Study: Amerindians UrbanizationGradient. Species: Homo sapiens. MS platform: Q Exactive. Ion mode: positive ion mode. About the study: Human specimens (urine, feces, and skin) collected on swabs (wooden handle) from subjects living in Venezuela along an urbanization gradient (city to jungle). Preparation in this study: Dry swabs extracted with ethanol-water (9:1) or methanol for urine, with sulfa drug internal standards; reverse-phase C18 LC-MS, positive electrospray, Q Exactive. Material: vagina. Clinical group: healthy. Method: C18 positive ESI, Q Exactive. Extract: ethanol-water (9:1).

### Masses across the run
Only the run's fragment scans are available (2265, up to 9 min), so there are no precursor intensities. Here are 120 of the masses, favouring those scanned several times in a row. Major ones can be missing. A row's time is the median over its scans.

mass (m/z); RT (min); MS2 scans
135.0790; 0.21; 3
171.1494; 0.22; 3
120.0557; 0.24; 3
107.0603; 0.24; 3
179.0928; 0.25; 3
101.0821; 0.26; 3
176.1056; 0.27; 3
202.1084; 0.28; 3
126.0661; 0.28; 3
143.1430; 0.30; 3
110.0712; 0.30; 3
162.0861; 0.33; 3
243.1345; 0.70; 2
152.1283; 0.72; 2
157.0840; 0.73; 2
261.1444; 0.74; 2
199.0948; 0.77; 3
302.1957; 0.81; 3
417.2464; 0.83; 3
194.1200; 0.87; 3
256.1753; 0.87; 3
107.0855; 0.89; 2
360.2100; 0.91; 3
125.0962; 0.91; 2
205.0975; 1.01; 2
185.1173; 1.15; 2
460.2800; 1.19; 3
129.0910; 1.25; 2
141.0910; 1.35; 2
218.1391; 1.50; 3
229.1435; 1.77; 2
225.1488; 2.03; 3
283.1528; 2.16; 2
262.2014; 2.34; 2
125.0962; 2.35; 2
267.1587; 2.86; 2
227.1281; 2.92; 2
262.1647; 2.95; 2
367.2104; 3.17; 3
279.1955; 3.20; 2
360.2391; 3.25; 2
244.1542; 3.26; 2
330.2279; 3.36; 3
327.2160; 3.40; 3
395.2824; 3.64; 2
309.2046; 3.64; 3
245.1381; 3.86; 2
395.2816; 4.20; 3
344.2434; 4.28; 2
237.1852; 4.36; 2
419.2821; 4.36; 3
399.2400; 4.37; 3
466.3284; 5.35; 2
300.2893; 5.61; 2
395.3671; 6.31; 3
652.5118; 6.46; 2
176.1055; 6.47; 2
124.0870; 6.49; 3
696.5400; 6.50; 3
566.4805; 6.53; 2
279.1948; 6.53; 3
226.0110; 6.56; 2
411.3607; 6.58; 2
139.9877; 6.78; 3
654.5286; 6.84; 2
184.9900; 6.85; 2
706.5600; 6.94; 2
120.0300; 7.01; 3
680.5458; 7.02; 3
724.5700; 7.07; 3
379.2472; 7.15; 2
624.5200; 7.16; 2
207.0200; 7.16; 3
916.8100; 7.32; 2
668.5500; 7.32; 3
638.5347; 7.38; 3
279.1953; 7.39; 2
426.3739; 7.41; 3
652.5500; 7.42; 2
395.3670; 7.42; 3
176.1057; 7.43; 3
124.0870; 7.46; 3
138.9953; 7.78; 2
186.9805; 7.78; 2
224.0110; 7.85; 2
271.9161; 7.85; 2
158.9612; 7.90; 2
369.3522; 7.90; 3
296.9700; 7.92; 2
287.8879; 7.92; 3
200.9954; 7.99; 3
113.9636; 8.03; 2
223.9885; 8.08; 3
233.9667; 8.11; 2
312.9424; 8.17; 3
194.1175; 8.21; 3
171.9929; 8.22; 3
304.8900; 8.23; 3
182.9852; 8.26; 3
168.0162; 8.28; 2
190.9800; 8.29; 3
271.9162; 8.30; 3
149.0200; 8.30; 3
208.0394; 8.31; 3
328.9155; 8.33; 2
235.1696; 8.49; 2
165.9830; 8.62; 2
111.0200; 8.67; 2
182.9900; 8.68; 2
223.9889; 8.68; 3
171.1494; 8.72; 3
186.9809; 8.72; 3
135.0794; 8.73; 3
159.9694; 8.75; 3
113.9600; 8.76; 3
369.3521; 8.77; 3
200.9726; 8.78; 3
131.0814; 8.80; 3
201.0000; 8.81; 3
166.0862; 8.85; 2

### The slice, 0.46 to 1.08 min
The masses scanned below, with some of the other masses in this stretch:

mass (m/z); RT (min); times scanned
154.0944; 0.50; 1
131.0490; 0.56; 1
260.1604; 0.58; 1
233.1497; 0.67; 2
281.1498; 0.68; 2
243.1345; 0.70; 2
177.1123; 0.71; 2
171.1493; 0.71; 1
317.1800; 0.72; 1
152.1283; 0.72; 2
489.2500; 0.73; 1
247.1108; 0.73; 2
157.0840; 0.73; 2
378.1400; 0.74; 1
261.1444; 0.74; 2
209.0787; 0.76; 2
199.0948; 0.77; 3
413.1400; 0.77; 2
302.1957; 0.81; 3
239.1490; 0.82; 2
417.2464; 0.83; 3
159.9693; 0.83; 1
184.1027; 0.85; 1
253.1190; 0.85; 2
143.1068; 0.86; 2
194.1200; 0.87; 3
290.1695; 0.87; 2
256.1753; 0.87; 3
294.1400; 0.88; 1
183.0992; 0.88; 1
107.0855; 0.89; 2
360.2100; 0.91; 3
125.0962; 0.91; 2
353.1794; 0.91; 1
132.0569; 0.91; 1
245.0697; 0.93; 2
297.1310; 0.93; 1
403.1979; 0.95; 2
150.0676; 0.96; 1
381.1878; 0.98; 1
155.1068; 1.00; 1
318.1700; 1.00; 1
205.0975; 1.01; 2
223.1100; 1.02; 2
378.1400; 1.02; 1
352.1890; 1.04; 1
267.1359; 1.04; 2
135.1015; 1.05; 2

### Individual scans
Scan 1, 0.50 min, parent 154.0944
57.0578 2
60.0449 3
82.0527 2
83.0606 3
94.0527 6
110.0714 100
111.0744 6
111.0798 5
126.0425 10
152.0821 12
Ion formula probably C9H13O2+. The selected precursor is its M+1 isotope peak.

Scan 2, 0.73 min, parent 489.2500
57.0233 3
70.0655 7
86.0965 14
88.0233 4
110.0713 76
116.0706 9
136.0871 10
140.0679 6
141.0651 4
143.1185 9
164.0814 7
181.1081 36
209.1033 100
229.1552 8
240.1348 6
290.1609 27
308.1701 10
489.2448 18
Low-mass fragments fit 143.1185 C7H15N2O+, 116.0706 C5H10NO2+, 110.0713 C5H8N3+, 86.0965 C5H12N+, 70.0655 C4H8N+.

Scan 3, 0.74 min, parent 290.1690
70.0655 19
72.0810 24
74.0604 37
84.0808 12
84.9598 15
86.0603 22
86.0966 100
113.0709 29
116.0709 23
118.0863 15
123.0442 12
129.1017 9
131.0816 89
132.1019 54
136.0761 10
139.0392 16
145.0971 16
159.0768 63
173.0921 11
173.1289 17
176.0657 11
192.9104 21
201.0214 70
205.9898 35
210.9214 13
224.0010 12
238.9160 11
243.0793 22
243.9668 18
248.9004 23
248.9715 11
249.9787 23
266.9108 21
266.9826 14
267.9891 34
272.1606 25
C12H24N3O5+; most likely C12H23N3O5 as [M+H]+. No structure assigned. Confidence 0.86.
Assigned peaks: m/z 70.0655 C4H8N+ | m/z 72.0810 C4H10N+ | m/z 74.0604 C3H8NO+ | m/z 84.0808 C5H10N+ | m/z 86.0603 C4H8NO+ | m/z 86.0966 C5H12N+ | m/z 113.0709 C5H9N2O+ | m/z 116.0709 C5H10NO2+ | m/z 118.0863 C5H12NO2+ | m/z 123.0442 C7H7O2+ | m/z 129.1017 C6H13N2O+ | m/z 131.0816 C5H11N2O2+ | m/z 132.1019 C6H14NO2+ | m/z 136.0761 C8H10NO+ | m/z 139.0392 C7H7O3+ | m/z 145.0971 C6H13N2O2+ | m/z 159.0768 C6H11N2O3+ | m/z 173.0921 C7H13N2O3+ | m/z 173.1289 C8H17N2O2+ | m/z 272.1606 C12H22N3O4+ (loss of H2O)

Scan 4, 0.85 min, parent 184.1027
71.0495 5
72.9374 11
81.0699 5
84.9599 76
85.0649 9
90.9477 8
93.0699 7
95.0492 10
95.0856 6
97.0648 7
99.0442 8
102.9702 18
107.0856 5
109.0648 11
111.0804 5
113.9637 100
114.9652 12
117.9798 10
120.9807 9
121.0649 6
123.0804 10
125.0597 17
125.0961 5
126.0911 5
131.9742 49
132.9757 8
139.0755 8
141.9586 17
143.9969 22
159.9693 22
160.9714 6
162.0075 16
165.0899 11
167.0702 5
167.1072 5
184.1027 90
Not annotated.

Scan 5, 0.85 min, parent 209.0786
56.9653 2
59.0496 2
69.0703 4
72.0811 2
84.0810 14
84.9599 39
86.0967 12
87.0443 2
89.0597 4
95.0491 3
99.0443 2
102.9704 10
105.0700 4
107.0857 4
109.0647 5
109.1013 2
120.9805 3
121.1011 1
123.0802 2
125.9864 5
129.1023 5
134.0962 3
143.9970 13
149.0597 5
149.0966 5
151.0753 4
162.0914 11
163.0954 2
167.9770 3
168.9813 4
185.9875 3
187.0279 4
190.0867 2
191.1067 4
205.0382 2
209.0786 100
Low-mass fragments fit 107.0857 C8H11+, 89.0597 C4H9O2+, 69.0703 C5H9+.

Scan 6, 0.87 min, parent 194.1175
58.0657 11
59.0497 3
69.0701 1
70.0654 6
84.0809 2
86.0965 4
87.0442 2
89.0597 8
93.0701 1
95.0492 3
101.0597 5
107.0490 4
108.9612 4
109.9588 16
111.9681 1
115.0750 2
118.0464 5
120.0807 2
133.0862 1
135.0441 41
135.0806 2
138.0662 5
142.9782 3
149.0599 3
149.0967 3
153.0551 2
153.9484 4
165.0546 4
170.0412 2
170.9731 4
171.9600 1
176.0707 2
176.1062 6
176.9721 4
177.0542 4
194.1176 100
C11H16NO2+; most likely C11H15NO2 as [M+H]+. No structure assigned. Confidence 0.78.
Assigned peaks: m/z 58.0657 C3H8N+ | m/z 59.0497 C3H7O+ | m/z 70.0654 C4H8N+ | m/z 84.0809 C5H10N+ | m/z 86.0965 C5H12N+ | m/z 95.0492 C6H7O+ (loss of C5H9NO) | m/z 101.0597 C5H9O2+ (loss of C6H7N) | m/z 107.0490 C7H7O+ (loss of C4H9NO) | m/z 115.0750 C6H11O2+ (loss of C5H5N) | m/z 135.0441 C8H7O2+ (loss of C3H9N) | m/z 135.0806 C9H11O+ (loss of C2H5NO) | m/z 149.0599 C9H9O2+ (loss of C2H7N) | m/z 149.0967 C10H13O+ (loss of CH3NO) | m/z 176.1062 C11H14NO+ (loss of H2O) | m/z 194.1176 C11H16NO2+ precursor

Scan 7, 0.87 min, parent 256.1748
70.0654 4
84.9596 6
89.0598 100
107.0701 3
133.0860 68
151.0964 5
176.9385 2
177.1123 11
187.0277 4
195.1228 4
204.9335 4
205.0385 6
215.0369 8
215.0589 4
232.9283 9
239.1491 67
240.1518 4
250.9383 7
Likely pentaethylene glycol, OCCOCCOCCOCCOCCO (C10H22O6, [M+NH4]+). Confidence 0.88. Likely class: Organooxygen compounds.
Assigned peaks: m/z 89.0598 C4H9O2+ (*CCOCCO) | m/z 151.0964 C6H15O4+ (*OCCOCCOCCO) | m/z 177.1123 C8H17O4+ (*CCOCCOCCOCCO) | m/z 195.1228 C8H19O5+ (*OCCOCCOCCOCCO) | m/z 239.1491 C10H23O6+ (loss of NH3)
Possible structures for C10H22O6 [M+NH4]+ (probability): pentaethylene glycol, OCCOCCOCCOCCOCCO 0.88 | something else 0.12

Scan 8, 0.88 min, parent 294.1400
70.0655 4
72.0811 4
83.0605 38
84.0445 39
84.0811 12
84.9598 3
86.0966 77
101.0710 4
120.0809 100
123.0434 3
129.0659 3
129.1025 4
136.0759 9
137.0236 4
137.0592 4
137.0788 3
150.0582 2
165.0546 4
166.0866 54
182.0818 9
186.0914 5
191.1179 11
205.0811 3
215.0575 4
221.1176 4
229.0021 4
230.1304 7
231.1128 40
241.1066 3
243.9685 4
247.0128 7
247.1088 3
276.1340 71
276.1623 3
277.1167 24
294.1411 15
Low-mass fragments fit 86.0966 C5H12N+, 84.0811 C5H10N+, 84.0445 C4H6NO+, 83.0605 C4H7N2+.

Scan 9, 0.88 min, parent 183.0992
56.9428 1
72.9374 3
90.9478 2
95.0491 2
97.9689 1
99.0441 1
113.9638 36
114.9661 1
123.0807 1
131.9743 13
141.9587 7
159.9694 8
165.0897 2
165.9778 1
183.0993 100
Ion formula probably C6H11N6O+. A better scan would help confirm this.

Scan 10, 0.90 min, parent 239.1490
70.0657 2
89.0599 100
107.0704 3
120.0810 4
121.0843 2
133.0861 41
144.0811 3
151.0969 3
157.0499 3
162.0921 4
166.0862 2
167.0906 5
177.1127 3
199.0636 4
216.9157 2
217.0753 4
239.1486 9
Comes out with scan 7, and the two masses fit one molecule, C10H22O6, as [M+NH4]+ there and [M+H]+ here. Likely pentaethylene glycol, OCCOCCOCCOCCOCCO (C10H22O6, [M+H]+). Confidence 0.88. Likely class: Organooxygen compounds.
Assigned peaks: m/z 89.0599 C4H9O2+ (*CCOCCO) | m/z 167.0906 C6H15O5+ (loss of C4H8O) | m/z 239.1486 C10H23O6+ precursor
Possible structures for C10H22O6 [M+H]+ (probability): pentaethylene glycol, OCCOCCOCCOCCOCCO 0.88 | something else 0.12

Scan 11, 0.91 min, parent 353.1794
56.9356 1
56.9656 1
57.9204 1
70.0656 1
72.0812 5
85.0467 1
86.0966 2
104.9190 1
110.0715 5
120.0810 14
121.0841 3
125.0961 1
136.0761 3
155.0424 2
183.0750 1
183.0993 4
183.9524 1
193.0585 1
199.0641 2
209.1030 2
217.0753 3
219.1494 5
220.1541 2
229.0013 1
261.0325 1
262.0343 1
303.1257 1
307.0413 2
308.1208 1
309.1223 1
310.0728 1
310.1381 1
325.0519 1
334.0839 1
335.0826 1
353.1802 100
[M+Na]+ of C14H26N4O5; a weak lead is Asn-Val-Val, CC(C)C(NC(=O)C(NC(=O)C(N)CC(N)=O)C(C)C)C(=O)O or something close to it. This ion alone may not settle the call. Confidence 0.50.
Assigned peaks: m/z 70.0656 C4H8N+ | m/z 72.0812 C4H10N+ | m/z 86.0966 C5H12N+ | m/z 110.0715 C5H8N3+ | m/z 120.0810 C8H10N+ | m/z 136.0761 C8H10NO+ | m/z 155.0424 C4H8N2NaO3+ | m/z 183.0750 C6H12N2NaO3+ | m/z 183.0993 C8H16NaO3+ | m/z 193.0585 C7H10N2NaO3+ | m/z 209.1030 C9H13N4O2+ | m/z 219.1494 C13H19N2O+ | m/z 308.1208 C12H19N3NaO5+ (loss of C2H7N) | m/z 310.1381 C12H21N3NaO5+ (loss of C2H5N) | m/z 353.1802 C14H26N4NaO5+ precursor

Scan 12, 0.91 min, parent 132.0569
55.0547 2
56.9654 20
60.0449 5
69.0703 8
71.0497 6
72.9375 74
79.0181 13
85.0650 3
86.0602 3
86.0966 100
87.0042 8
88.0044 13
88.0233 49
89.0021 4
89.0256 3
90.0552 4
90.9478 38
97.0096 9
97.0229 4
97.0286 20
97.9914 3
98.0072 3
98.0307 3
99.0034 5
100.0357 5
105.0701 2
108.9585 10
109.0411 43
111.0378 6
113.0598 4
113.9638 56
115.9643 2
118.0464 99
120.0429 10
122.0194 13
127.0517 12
Low-mass fragments fit 79.0181 C5H3O+, 71.0497 C4H7O+, 69.0703 C5H9+.

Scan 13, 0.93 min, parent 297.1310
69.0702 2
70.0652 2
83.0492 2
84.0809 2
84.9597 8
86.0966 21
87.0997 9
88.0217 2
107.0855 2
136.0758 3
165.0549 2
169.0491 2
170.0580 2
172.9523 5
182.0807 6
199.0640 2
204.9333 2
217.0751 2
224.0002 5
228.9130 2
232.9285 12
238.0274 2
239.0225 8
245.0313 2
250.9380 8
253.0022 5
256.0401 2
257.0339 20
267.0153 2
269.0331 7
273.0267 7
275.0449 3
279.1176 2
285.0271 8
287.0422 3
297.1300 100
Low-mass fragments fit 107.0855 C8H11+, 86.0966 C5H12N+, 84.0809 C5H10N+, 83.0492 C5H7O+, 70.0652 C4H8N+, 69.0702 C5H9+.

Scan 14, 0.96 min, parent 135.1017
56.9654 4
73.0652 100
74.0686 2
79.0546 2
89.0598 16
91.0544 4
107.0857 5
Likely 2-(2-Ethoxyethoxy)ethanol, CCOCCOCCO (C6H14O3, [M+H]+). Confidence 0.80. Likely class: Organooxygen compounds.
Assigned peaks: m/z 73.0652 C4H9O+ (*CCOCC) | m/z 89.0598 C4H9O2+ (loss of C2H6O)
Possible structures for C6H14O3 [M+H]+ (probability): 2-(2-Ethoxyethoxy)ethanol, CCOCCOCCO 0.80 | something else 0.20

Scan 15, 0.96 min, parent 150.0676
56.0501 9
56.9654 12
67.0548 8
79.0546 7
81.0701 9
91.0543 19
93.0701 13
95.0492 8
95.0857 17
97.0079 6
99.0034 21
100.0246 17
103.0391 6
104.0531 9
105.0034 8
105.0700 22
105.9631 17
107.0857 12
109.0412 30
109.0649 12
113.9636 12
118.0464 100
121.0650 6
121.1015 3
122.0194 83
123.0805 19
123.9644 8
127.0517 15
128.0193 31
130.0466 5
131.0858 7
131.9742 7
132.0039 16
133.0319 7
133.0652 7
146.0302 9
Low-mass fragments fit 121.0650 C8H9O+, 109.0649 C7H9O+, 105.0700 C8H9+, 93.0701 C7H9+, 91.0543 C7H7+, 81.0701 C6H9+, 79.0546 C6H7+, 67.0548 C5H7+, 56.0501 C3H6N+.

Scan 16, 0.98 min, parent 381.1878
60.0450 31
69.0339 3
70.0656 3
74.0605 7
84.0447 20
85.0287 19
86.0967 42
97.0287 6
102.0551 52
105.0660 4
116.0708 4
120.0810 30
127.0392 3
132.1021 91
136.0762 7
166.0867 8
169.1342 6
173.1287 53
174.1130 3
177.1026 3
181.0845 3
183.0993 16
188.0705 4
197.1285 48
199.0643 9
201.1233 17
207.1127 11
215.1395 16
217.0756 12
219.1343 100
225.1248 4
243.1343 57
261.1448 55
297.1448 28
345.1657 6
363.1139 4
C15H29N2O9+; most likely C15H28N2O9 as [M+H]+. No structure assigned. Confidence 0.87.
Assigned peaks: m/z 60.0450 C2H6NO+ | m/z 74.0605 C3H8NO+ | m/z 84.0447 C4H6NO+ | m/z 85.0287 C4H5O2+ | m/z 86.0967 C5H12N+ | m/z 97.0287 C5H5O2+ | m/z 102.0551 C4H8NO2+ | m/z 120.0810 C8H10N+ | m/z 132.1021 C6H14NO2+ | m/z 136.0762 C8H10NO+ | m/z 166.0867 C9H12NO2+ | m/z 169.1342 C9H17N2O+ | m/z 173.1287 C8H17N2O2+ | m/z 197.1285 C10H17N2O2+ | m/z 201.1233 C9H17N2O3+ | m/z 207.1127 C11H15N2O2+ | m/z 215.1395 C10H19N2O3+ | m/z 219.1343 C9H19N2O4+ | m/z 243.1343 C11H19N2O4+ | m/z 261.1448 C11H21N2O5+ | m/z 297.1448 C14H21N2O5+ | m/z 345.1657 C15H25N2O7+ (loss of 2 H2O)

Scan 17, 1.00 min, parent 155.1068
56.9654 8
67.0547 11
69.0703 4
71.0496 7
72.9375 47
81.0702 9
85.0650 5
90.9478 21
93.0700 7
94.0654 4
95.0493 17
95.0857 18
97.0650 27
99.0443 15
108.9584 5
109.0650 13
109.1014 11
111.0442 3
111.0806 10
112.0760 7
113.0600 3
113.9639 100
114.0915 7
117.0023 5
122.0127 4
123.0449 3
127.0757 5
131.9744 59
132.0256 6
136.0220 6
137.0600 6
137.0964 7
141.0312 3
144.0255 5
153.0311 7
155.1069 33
C9H15O2+; most likely C9H14O2 as [M+H]+. No structure assigned. Much of the strong signal is not assigned to this ion.

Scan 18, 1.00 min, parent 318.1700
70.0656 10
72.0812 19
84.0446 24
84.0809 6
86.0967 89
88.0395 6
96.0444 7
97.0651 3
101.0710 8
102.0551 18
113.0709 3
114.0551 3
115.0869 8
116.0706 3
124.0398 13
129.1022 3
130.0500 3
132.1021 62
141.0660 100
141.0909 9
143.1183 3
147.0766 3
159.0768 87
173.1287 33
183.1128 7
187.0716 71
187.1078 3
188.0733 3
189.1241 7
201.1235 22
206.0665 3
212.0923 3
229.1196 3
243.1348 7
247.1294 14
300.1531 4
Ion formula probably C18H24NO4+. A better scan would help confirm this. Much of the strong signal is not assigned to this ion.

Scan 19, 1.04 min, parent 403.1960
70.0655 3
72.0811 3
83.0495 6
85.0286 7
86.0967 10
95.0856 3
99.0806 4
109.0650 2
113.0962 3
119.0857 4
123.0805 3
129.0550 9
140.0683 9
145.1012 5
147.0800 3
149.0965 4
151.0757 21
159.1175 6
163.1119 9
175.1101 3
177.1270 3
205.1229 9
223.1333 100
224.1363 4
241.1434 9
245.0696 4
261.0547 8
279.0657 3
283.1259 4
Neutral losses: C6H12O6 to 223.1333. Low-mass fragments fit 163.1119 C11H15O+, 159.1175 C12H15+, 145.1012 C11H13+, 129.0550 C6H9O3+, 86.0967 C5H12N+, 85.0286 C4H5O2+, 83.0495 C5H7O+.

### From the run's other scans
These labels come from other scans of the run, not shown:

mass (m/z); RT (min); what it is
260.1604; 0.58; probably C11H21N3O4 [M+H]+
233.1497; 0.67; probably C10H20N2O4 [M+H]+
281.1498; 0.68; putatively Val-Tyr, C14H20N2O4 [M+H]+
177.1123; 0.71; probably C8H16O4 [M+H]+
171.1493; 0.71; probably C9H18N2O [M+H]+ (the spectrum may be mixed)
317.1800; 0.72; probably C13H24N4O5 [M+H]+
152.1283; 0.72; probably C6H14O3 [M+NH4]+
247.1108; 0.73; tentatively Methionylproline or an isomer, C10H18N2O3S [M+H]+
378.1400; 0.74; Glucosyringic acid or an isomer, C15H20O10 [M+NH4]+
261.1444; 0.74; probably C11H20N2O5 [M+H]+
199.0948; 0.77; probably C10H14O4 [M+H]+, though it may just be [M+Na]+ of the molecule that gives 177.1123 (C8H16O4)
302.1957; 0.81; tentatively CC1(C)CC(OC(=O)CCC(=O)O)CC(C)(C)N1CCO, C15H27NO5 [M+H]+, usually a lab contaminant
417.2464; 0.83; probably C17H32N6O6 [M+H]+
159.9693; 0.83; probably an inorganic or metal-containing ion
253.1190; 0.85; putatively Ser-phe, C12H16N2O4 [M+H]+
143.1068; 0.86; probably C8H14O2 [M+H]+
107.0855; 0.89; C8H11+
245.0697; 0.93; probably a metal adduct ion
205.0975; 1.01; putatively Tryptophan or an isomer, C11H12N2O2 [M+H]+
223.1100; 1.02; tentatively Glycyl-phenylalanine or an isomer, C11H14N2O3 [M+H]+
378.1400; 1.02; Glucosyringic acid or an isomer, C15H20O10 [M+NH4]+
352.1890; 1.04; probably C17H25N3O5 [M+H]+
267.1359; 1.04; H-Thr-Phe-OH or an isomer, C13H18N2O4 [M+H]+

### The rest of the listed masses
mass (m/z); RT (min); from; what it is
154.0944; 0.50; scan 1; perhaps an isotope peak of C9H13O2+
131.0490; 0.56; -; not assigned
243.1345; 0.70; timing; probably [M+H-H2O]+ of the molecule that gives 261.1444 (C11H20N2O5)
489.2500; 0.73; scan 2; not assigned
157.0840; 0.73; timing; probably [M+Na]+ of the molecule that gives 152.1283 (C6H14O3)
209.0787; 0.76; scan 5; not assigned
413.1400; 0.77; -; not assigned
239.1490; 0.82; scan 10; likely pentaethylene glycol, C10H22O6 [M+H]+, usually a lab contaminant
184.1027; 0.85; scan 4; not assigned
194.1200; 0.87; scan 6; probably C11H15NO2 [M+H]+
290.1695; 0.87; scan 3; probably C12H23N3O5 [M+H]+
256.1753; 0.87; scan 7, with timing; probably [M+NH4]+ of the molecule that gives 239.1490 (likely pentaethylene glycol), usually a lab contaminant
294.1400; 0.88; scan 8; not assigned
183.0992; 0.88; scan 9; tentatively C6H11N6O+
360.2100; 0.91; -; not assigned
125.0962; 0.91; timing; probably [M+H-H2O]+ of the molecule that gives 143.1068 (C8H14O2)
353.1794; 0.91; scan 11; tentatively Asn-Val-Val or an isomer, C14H26N4O5 [M+Na]+
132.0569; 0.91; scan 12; not assigned
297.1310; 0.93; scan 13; not assigned
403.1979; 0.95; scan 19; not assigned
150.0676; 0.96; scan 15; not assigned
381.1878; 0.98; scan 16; probably C15H28N2O9 [M+H]+
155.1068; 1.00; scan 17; probably C9H14O2 [M+H]+ (the spectrum may be mixed)
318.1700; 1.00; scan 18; tentatively C18H24NO4+ (the spectrum may be mixed)
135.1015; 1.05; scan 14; likely 2-(2-Ethoxyethoxy)ethanol, C6H14O3 [M+H]+, usually a lab contaminant

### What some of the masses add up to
- At 0.72 min, 2 masses probably come from one molecule, C6H14O3: 152.1283 [M+NH4]+ and 157.0840 [M+Na]+.
- At 0.74 min, 2 masses probably come from one molecule, C11H20N2O5: 261.1444 [M+H]+ and 243.1345 [M+H-H2O]+.
- At 0.82 min, 2 masses probably come from one molecule, likely pentaethylene glycol (C10H22O6), usually a lab contaminant: 239.1490 [M+H]+ and 256.1753 [M+NH4]+.
- At 0.86 min, 2 masses probably come from one molecule, C8H14O2: 143.1068 [M+H]+ and 125.0962 [M+H-H2O]+.